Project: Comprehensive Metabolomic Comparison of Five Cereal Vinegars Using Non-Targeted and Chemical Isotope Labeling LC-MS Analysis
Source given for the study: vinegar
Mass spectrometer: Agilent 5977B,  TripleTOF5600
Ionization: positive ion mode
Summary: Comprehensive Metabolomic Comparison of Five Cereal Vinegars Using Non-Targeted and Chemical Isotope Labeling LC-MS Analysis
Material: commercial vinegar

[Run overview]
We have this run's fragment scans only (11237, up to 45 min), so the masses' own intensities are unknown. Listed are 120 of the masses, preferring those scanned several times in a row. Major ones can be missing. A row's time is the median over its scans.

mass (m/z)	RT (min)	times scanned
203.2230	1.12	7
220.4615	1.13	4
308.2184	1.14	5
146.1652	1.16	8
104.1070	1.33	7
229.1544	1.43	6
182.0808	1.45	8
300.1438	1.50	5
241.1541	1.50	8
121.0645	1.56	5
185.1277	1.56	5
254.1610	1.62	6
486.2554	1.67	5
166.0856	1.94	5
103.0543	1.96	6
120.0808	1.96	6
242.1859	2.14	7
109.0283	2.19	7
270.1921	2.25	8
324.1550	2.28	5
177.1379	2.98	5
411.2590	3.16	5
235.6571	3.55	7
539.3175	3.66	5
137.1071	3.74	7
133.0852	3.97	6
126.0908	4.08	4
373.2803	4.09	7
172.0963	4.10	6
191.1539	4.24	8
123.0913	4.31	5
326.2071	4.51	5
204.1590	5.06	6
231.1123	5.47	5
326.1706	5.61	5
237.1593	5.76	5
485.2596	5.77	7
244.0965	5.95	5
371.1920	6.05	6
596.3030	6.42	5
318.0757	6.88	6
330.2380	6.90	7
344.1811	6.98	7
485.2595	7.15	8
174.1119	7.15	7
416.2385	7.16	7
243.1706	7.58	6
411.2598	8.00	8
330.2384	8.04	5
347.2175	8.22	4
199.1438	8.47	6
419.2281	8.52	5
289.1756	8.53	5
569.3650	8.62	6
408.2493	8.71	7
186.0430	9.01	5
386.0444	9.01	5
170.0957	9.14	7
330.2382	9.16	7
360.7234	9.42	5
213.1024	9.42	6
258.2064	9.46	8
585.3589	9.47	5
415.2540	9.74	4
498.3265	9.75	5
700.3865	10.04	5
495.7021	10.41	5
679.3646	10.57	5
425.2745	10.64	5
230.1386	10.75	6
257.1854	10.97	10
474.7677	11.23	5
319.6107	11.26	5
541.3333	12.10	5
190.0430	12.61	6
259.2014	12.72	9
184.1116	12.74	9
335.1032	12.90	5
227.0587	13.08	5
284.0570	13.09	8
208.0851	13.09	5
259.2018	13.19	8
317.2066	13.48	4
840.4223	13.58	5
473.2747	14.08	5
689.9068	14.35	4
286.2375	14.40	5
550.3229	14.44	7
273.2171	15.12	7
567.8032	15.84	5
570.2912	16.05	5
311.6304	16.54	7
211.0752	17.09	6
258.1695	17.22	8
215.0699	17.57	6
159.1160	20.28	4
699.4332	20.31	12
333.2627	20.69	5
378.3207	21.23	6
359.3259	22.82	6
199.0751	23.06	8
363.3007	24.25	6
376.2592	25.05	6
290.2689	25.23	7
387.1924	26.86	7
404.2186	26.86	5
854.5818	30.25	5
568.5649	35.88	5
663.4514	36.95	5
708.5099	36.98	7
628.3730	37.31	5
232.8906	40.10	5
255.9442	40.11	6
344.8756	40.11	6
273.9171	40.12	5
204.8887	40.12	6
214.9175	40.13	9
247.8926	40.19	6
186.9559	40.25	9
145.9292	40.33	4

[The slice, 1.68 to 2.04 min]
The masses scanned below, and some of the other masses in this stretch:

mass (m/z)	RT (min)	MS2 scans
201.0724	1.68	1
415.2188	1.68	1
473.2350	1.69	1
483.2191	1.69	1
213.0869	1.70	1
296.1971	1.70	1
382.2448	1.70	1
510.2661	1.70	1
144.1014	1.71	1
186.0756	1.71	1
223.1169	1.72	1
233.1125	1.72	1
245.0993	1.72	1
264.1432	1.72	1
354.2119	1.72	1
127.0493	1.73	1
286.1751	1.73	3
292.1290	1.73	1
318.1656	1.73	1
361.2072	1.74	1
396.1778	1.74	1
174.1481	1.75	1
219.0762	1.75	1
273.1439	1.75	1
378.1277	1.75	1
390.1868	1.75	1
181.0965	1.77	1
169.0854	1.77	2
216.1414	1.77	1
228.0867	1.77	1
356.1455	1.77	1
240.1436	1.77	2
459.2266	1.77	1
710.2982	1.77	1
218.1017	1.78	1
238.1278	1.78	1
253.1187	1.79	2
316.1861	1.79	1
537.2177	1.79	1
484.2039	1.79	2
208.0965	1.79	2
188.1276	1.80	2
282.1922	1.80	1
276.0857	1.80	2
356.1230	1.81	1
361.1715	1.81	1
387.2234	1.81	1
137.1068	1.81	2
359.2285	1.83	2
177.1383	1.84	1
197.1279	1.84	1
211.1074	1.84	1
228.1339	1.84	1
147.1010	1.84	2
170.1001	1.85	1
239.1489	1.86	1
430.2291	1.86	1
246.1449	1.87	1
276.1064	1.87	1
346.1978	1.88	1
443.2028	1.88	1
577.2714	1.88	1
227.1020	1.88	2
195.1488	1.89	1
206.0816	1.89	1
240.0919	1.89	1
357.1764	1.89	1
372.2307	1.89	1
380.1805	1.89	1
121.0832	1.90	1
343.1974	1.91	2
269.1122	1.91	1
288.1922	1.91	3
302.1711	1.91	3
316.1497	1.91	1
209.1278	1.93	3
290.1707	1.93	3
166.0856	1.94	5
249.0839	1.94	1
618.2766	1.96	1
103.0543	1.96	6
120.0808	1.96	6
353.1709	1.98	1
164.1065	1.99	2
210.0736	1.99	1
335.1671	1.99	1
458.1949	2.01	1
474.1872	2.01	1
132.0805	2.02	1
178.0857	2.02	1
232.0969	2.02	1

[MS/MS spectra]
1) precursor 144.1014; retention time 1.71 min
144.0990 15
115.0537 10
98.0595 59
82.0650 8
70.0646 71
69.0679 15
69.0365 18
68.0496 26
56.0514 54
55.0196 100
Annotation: Composition C7H14NO2+; not identified further. Some main peaks are unassigned, so the spectrum may be mixed.

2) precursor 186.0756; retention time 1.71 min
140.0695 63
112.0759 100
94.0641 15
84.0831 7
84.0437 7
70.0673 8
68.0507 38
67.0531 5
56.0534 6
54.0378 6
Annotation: Best ion formula, uncertain: C8H12NO4+. This ion alone may not settle the call.

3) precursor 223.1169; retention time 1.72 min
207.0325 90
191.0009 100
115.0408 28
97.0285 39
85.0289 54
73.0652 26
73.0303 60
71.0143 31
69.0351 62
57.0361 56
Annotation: Best ion formula, uncertain: C9H19O6+. This ion alone may not settle the call. Some main peaks are unassigned, so the spectrum may be mixed.

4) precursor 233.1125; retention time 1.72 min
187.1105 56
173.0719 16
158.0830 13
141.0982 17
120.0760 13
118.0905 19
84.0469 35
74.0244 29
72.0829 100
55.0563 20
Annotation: Composition C9H17N2O5+; not identified further. Some main peaks are unassigned, so the spectrum may be mixed.

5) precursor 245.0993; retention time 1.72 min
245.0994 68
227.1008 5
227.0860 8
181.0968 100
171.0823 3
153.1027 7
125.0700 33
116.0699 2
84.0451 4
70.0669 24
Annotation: Formula: undetermined. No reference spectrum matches.

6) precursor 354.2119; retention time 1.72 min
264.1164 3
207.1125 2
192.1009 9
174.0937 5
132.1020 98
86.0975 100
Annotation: Fragments with one fitting formula: 86.0975 C5H12N+. Commonly read as 86.0975 (leucine or isoleucine immonium), though other structures fit. Candidate ion formulas, none certain: C15H32NO8+ 0.49. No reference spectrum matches.

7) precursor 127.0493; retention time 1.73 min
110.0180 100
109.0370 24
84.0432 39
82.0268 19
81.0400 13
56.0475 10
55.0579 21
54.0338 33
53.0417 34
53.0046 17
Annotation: Losses from the precursor: HNCO to 84.0432. Fragments with one fitting formula: 54.0338 C3H4N+. Formula: undetermined. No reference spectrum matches.

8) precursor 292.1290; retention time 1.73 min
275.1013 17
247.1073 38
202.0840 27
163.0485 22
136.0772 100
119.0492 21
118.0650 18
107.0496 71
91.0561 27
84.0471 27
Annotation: Fragments with one fitting formula: 118.0650 C8H8N+. Formula: undetermined. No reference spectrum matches.

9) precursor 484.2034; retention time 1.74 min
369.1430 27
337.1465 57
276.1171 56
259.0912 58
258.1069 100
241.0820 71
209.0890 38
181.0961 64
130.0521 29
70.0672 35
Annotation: Best ion formula, uncertain: C20H30N5O9+.
Chance of each structure for C20H29N5O9 [M+H]+:
  NC(=O)CCC(NC(=O)C1CCCN1C(=O)C1CCC(=O)N1)C(=O)NC(CCC(=O)O)C(=O)O (in silico), p=0.10
  NC(=O)CCC(NC(=O)C(CCC(=O)O)NC(=O)C1CCCN1C(=O)C1CCC(=O)N1)C(=O)O (in silico), p=0.03
  none of these, p=0.87
Peak assignments:
  276.1171: C5H18N5O8+
  241.0820: C10H13N2O5+
  209.0890: C5H13N4O5+
  181.0961: C7H11N5O+•
  130.0521: C8H6N2+•

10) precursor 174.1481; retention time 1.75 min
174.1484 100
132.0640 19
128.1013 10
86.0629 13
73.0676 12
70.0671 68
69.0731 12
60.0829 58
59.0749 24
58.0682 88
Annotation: Composition C9H20NO2+; not identified further. A better scan would help confirm this. Some main peaks are unassigned, so the spectrum may be mixed.

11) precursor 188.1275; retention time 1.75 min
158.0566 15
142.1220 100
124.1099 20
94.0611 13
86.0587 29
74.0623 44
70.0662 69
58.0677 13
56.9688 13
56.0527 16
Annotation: Ion C9H18NO3+, likely [M+H]+ of C9H17NO3; structure open.

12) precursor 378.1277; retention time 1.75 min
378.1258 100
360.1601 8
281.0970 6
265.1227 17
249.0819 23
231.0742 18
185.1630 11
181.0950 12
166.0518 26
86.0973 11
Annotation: Ion C15H21N3NaO7+, likely [M+Na]+ of C15H21N3O7; structure open. This ion alone may not settle the call.
Peak assignments:
  378.1258: precursor
  281.0970: C10H16N3NaO5+•
  231.0742: C10H12N2NaO3+
  181.0950: C7H14N2NaO2+
  166.0518: C11H6N2+•
  86.0973: C5H12N+

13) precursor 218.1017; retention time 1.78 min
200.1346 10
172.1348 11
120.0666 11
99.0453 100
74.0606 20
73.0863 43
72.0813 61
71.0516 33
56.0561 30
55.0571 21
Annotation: Ion C9H16NO5+, likely [M+H]+ of C9H15NO5; structure open. Likely class: Carboxylic acids and derivatives.
Chance of each structure for C9H15NO5 [M+H]+:
  CC(=O)CCC(=O)NC(C(=O)O)C(C)O (in silico), p=0.17
  none of these, p=0.83
Peak assignments:
  120.0666: C4H10NO3+
  99.0453: C5H7O2+
  74.0606: C3H8NO+
  72.0813: C4H10N+

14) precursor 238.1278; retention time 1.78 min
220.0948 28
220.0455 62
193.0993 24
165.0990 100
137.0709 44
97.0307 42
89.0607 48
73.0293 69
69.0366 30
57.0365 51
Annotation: Fragments with one fitting formula: 89.0607 C4H9O2+, 73.0293 C3H5O2+. Commonly read as 89.0607 (polyethylene glycol unit), though other structures fit. Formula: undetermined. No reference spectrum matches.

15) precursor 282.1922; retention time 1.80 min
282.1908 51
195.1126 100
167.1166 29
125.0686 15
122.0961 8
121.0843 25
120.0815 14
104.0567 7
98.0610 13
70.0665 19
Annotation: Fragments with one fitting formula: 122.0961 C8H12N+. Formula: undetermined. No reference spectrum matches.

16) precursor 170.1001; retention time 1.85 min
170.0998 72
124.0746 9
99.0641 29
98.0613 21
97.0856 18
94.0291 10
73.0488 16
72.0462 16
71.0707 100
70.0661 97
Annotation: Composition C8H13N2O2+; not identified further. What was isolated is the M+1 isotope of that ion.

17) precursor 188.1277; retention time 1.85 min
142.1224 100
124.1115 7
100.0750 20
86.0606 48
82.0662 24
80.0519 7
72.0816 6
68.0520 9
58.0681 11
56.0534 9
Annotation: [M+H]+ of C9H17NO3; probably 4-methyl-2-(2-oxopropylamino)pentanoic acid, CC(=O)CNC(CC(C)C)C(=O)O or a near isomer.
Peak assignments:
  142.1224: C8H16NO+
  124.1115: C8H14N+
  100.0750: C5H10NO+
  86.0606: C4H8NO+
  82.0662: C5H8N+
  72.0816: C4H10N+

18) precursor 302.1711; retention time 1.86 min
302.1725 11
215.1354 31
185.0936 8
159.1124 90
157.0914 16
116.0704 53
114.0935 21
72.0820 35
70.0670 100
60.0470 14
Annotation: Ion C13H24N3O5+, likely [M+H]+ of C13H23N3O5; structure open.

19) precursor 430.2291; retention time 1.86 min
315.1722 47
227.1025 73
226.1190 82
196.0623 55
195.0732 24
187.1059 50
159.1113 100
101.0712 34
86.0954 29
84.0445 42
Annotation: Ion C18H32N5O7+, likely [M+H]+ of C18H31N5O7; structure open. Likely class: Carboxylic acids and derivatives.
Peak assignments:
  227.1025: C10H15N2O4+
  226.1190: C10H16N3O3+
  196.0623: C10H6N5+
  195.0732: C4H11N4O5+
  101.0712: C4H9N2O+
  84.0445: C4H6NO+

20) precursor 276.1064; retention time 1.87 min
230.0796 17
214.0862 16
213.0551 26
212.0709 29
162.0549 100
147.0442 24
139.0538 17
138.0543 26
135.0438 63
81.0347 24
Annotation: Probably not a sample metabolite as such: calcium adduct ion, CaC6H21N4O4Na+.

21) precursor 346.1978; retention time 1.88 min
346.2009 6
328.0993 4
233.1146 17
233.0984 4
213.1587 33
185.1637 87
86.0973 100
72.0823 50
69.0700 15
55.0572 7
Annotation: Ion C15H28N3O6+, likely [M+H]+ of C15H27N3O6; structure open. Likely class: Polypeptides.
Peak assignments:
  346.2009: precursor
  233.1146: C9H17N2O5+
  213.1587: C11H21N2O2+
  86.0973: C5H12N+
  69.0700: C5H9+

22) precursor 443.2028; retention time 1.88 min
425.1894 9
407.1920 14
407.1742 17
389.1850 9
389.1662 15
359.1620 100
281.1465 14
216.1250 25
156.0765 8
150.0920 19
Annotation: Ion C20H31N2O9+, likely [M+H]+ of C20H30N2O9; structure open. Likely class: Carboxylic acids and derivatives.
Chance of each structure for C20H30N2O9 [M+H]+:
  CC(C)C(NCC1(O)OCC(O)C(O)C1O)C(=O)NC(Cc1ccc(O)cc1)C(=O)O, p=0.10
  CC(C)C(NCC(=O)C(O)C(O)C(O)CO)C(=O)NC(Cc1ccc(O)cc1)C(=O)O (in silico), p=0.06
  none of these, p=0.84
Peak assignments:
  389.1662: C17H27NO9+•
  359.1620: C19H23N2O5+
  216.1250: C13H16N2O+•
  150.0920: C9H12NO+

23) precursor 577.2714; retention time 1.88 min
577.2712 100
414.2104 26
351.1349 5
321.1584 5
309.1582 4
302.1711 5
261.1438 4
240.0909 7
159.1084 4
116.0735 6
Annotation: Formula: undetermined. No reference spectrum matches.

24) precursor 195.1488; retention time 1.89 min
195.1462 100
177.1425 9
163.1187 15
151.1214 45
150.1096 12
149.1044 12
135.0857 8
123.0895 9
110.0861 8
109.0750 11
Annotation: Formula: undetermined. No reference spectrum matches.

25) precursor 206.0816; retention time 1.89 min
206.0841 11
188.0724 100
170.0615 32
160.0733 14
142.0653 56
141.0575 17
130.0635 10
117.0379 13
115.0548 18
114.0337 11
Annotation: Ion C11H12NO3+, likely [M+H]+ of C11H11NO3; structure open.

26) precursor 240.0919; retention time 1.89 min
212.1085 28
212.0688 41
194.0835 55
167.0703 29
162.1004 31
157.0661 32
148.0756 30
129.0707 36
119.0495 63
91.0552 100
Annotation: Fragments with one fitting formula: 129.0707 C10H9+, 91.0552 C7H7+. Commonly read as 91.0552 (benzyl or tropylium), though other structures fit. Formula: undetermined. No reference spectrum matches.

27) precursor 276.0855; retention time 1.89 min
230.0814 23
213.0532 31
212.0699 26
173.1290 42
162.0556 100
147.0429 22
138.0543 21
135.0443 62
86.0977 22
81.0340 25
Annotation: Ion C14H14NO5+, likely [M+H]+ of C14H13NO5; structure open.
Peak assignments:
  230.0814: C13H12NO3+
  212.0699: C13H10NO2+
  162.0556: C9H8NO2+
  138.0543: C7H8NO2+
  135.0443: C8H7O2+
  81.0340: C5H5O+

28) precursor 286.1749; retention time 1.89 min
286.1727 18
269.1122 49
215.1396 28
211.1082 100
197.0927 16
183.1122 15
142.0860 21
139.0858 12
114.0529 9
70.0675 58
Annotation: Best ion formula, uncertain: C13H24N3O4+.
Peak assignments:
  215.1396: C10H19N2O3+
  211.1082: C10H15N2O3+
  197.0927: C9H13N2O3+
  183.1122: C9H15N2O2+
  142.0860: C7H12NO2+
  139.0858: C7H11N2O+

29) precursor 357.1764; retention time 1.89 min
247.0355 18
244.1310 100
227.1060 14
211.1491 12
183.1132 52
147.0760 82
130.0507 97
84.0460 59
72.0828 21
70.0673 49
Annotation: Ion C15H25N4O6+, likely [M+H]+ of C15H24N4O6; structure open.
Peak assignments:
  227.1060: C13H13N3O+•
  183.1132: C9H15N2O2+
  147.0760: C5H11N2O3+
  130.0507: C5H8NO3+

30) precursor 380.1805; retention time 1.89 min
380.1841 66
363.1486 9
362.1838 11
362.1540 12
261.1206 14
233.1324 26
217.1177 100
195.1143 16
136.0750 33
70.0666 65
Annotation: Ion C18H26N3O6+, likely [M+H]+ of C18H25N3O6; structure open.
Chance of each structure for C18H25N3O6 [M+H]+:
  Tyr-Pro-Thr, CC(O)C(NC(=O)C1CCCN1C(=O)C(N)Cc1ccc(O)cc1)C(=O)O, p=0.20
  NC(Cc1ccc(O)cc1)C(=O)N1CCCC1C(=O)NC(CCO)C(=O)O (in silico), p=0.05
  none of these, p=0.75
Peak assignments:
  380.1841: precursor
  217.1177: C9H17N2O4+
  195.1143: C10H15N2O2+
  136.0750: C8H10NO+

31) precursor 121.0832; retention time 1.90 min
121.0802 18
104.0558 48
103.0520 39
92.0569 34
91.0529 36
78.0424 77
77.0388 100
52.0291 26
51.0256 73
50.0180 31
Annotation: Best ion formula, uncertain: C8H10N+. What was isolated is the M+1 isotope of that ion.

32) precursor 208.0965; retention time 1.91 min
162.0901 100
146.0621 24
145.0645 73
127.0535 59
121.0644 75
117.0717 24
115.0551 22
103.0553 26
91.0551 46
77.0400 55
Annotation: Ion C11H14NO3+, likely [M+H]+ of C11H13NO3; structure open.
Peak assignments:
  145.0645: C10H9O+
  127.0535: C10H7+
  121.0644: C8H9O+
  115.0551: C9H7+
  103.0553: C8H7+
  91.0551: C7H7+

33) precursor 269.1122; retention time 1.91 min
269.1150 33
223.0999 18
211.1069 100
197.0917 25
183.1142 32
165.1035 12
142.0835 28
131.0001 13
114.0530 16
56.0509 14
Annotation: Best ion formula, uncertain: C12H17N2O5+.
Peak assignments:
  269.1150: precursor
  211.1069: C10H15N2O3+
  197.0917: C9H13N2O3+
  183.1142: C9H15N2O2+
  165.1035: C9H13N2O+

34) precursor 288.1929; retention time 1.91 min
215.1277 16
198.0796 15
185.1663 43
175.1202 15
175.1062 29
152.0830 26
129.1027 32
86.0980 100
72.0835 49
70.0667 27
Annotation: Best ion formula, uncertain: C13H26N3O4+. A better scan would help confirm this. Some main peaks are unassigned, so the spectrum may be mixed.

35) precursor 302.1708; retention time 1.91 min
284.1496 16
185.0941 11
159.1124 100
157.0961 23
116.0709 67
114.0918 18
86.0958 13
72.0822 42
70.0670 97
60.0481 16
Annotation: Fragments with one fitting formula: 116.0709 C5H10NO2+, 86.0958 C5H12N+. Formula: undetermined. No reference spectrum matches.

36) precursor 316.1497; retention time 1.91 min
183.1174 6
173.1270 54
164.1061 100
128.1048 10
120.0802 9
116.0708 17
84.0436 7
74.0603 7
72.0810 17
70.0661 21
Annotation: Best ion formula, uncertain: C13H22N3O6+. A better scan would help confirm this.

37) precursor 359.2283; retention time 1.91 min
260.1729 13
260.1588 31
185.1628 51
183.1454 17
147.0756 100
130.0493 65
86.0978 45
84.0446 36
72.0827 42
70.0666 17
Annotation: Fragments with one fitting formula: 147.0756 C5H11N2O3+, 84.0446 C4H6NO+. Commonly read as 84.0446 (glutamate or glutamine fragment), though other structures fit. Formula: undetermined. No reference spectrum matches.

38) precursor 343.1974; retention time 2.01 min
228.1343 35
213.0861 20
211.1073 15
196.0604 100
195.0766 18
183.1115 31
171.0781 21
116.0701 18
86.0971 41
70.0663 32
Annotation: Tentatively Leu-Asn-Pro, CC(C)CC(N)C(=O)NC(CC(N)=O)C(=O)N1CCCC1C(=O)O or a related isomer (C15H26N4O5, [M+H]+). Likely class: Polypeptides.
Peak assignments:
  228.1343: C10H18N3O3+
  213.0861: C9H13N2O4+
  211.1073: C10H15N2O3+
  196.0604: C9H10NO4+
  195.0766: C9H11N2O3+
  116.0701: C5H10NO2+
  86.0971: C5H12N+
  70.0663: C4H8N+

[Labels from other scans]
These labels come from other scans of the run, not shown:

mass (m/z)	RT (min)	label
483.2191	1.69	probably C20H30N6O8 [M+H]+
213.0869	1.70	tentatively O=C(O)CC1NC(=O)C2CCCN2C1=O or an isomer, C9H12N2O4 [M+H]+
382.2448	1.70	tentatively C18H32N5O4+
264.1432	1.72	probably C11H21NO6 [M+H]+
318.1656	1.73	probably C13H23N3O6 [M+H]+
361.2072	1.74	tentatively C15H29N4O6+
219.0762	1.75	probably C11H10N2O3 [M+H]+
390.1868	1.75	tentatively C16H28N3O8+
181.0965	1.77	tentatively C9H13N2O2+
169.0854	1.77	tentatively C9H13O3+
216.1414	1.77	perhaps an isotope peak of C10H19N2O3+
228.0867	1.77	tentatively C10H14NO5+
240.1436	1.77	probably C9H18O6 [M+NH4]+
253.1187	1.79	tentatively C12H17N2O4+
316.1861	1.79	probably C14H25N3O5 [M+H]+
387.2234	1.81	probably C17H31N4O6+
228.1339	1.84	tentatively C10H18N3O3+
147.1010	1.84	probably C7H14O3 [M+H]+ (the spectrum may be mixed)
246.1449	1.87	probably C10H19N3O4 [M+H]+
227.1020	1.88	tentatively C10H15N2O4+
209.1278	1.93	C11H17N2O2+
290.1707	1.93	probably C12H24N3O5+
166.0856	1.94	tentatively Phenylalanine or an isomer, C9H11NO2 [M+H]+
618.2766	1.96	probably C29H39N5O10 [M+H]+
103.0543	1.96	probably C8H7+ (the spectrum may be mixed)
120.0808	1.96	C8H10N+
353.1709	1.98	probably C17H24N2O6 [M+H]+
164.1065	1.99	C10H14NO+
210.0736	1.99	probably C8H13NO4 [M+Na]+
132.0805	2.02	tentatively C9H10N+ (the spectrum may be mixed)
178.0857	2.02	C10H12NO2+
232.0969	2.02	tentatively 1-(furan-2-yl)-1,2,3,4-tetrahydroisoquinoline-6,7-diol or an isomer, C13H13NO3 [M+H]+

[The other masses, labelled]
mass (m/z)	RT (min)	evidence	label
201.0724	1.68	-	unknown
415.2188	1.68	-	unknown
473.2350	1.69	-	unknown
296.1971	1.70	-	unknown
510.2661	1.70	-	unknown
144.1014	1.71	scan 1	probably C7H14NO2+ (the spectrum may be mixed)
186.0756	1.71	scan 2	tentatively C8H12NO4+
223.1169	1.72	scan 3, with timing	probably [M+H]+ of the molecule that gives 240.1436 (C9H18O6)
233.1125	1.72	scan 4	probably C9H17N2O5+ (the spectrum may be mixed)
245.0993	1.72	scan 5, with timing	probably [M+Na]+ of the molecule that gives 240.1436 (C9H18O6)
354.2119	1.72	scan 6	unknown
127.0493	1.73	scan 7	unknown
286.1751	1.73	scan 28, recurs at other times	tentatively C13H24N3O4+ (perhaps background, or a peak's tail)
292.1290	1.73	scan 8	unknown
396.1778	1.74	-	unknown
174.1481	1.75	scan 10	probably C9H20NO2+ (the spectrum may be mixed)
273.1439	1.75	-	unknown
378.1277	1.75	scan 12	probably C15H21N3O7 [M+Na]+
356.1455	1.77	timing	probably [M+H]+ of the molecule that gives 378.1277 (C15H21N3O7)
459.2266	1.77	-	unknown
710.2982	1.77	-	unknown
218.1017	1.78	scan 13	probably C9H15NO5 [M+H]+
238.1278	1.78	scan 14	unknown
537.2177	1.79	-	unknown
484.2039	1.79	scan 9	tentatively C20H30N5O9+
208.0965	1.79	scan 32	probably C11H13NO3 [M+H]+
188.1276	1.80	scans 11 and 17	likely 4-methyl-2-(2-oxopropylamino)pentanoic acid or an isomer, C9H17NO3 [M+H]+
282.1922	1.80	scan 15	unknown
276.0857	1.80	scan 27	probably C14H13NO5 [M+H]+
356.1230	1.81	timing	probably [M+K]+ of the molecule that gives 318.1656 (C13H23N3O6)
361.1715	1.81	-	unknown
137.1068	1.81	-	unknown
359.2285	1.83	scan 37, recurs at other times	unknown (perhaps background, or a peak's tail)
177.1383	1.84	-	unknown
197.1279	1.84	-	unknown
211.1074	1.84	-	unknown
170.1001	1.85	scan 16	perhaps an isotope peak of C8H13N2O2+
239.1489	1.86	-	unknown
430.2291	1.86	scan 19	probably C18H31N5O7 [M+H]+
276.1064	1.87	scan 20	probably a calcium adduct ion
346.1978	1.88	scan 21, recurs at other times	probably C15H27N3O6 [M+H]+ (perhaps background, or a peak's tail)
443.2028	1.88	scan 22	probably C20H30N2O9 [M+H]+
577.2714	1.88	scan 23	unknown
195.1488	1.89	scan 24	unknown
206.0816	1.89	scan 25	probably C11H11NO3 [M+H]+
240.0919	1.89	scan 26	unknown
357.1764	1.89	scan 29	probably C15H24N4O6 [M+H]+
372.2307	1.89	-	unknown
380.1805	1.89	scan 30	probably C18H25N3O6 [M+H]+
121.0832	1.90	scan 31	perhaps an isotope peak of C8H10N+
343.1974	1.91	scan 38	tentatively Leu-Asn-Pro or an isomer, C15H26N4O5 [M+H]+
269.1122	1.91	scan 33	tentatively C12H17N2O5+
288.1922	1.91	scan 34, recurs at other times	tentatively C13H26N3O4+ (the spectrum may be mixed) (perhaps background, or a peak's tail)
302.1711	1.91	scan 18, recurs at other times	probably C13H23N3O5 [M+H]+ (perhaps background, or a peak's tail)
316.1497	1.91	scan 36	tentatively C13H22N3O6+
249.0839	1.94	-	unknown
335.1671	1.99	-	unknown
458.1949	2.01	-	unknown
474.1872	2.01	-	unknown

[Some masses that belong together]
- At 1.73 min, 2 masses probably come from one molecule, C13H23N3O6: 318.1656 [M+H]+ and 356.1230 [M+K]+.
- At 1.75 min, 2 masses probably come from one molecule, C15H21N3O7: 378.1277 [M+Na]+ and 356.1455 [M+H]+.
- At 1.77 min, 3 masses probably come from one molecule, C9H18O6: 240.1436 [M+NH4]+, 223.1169 [M+H]+ and 245.0993 [M+Na]+.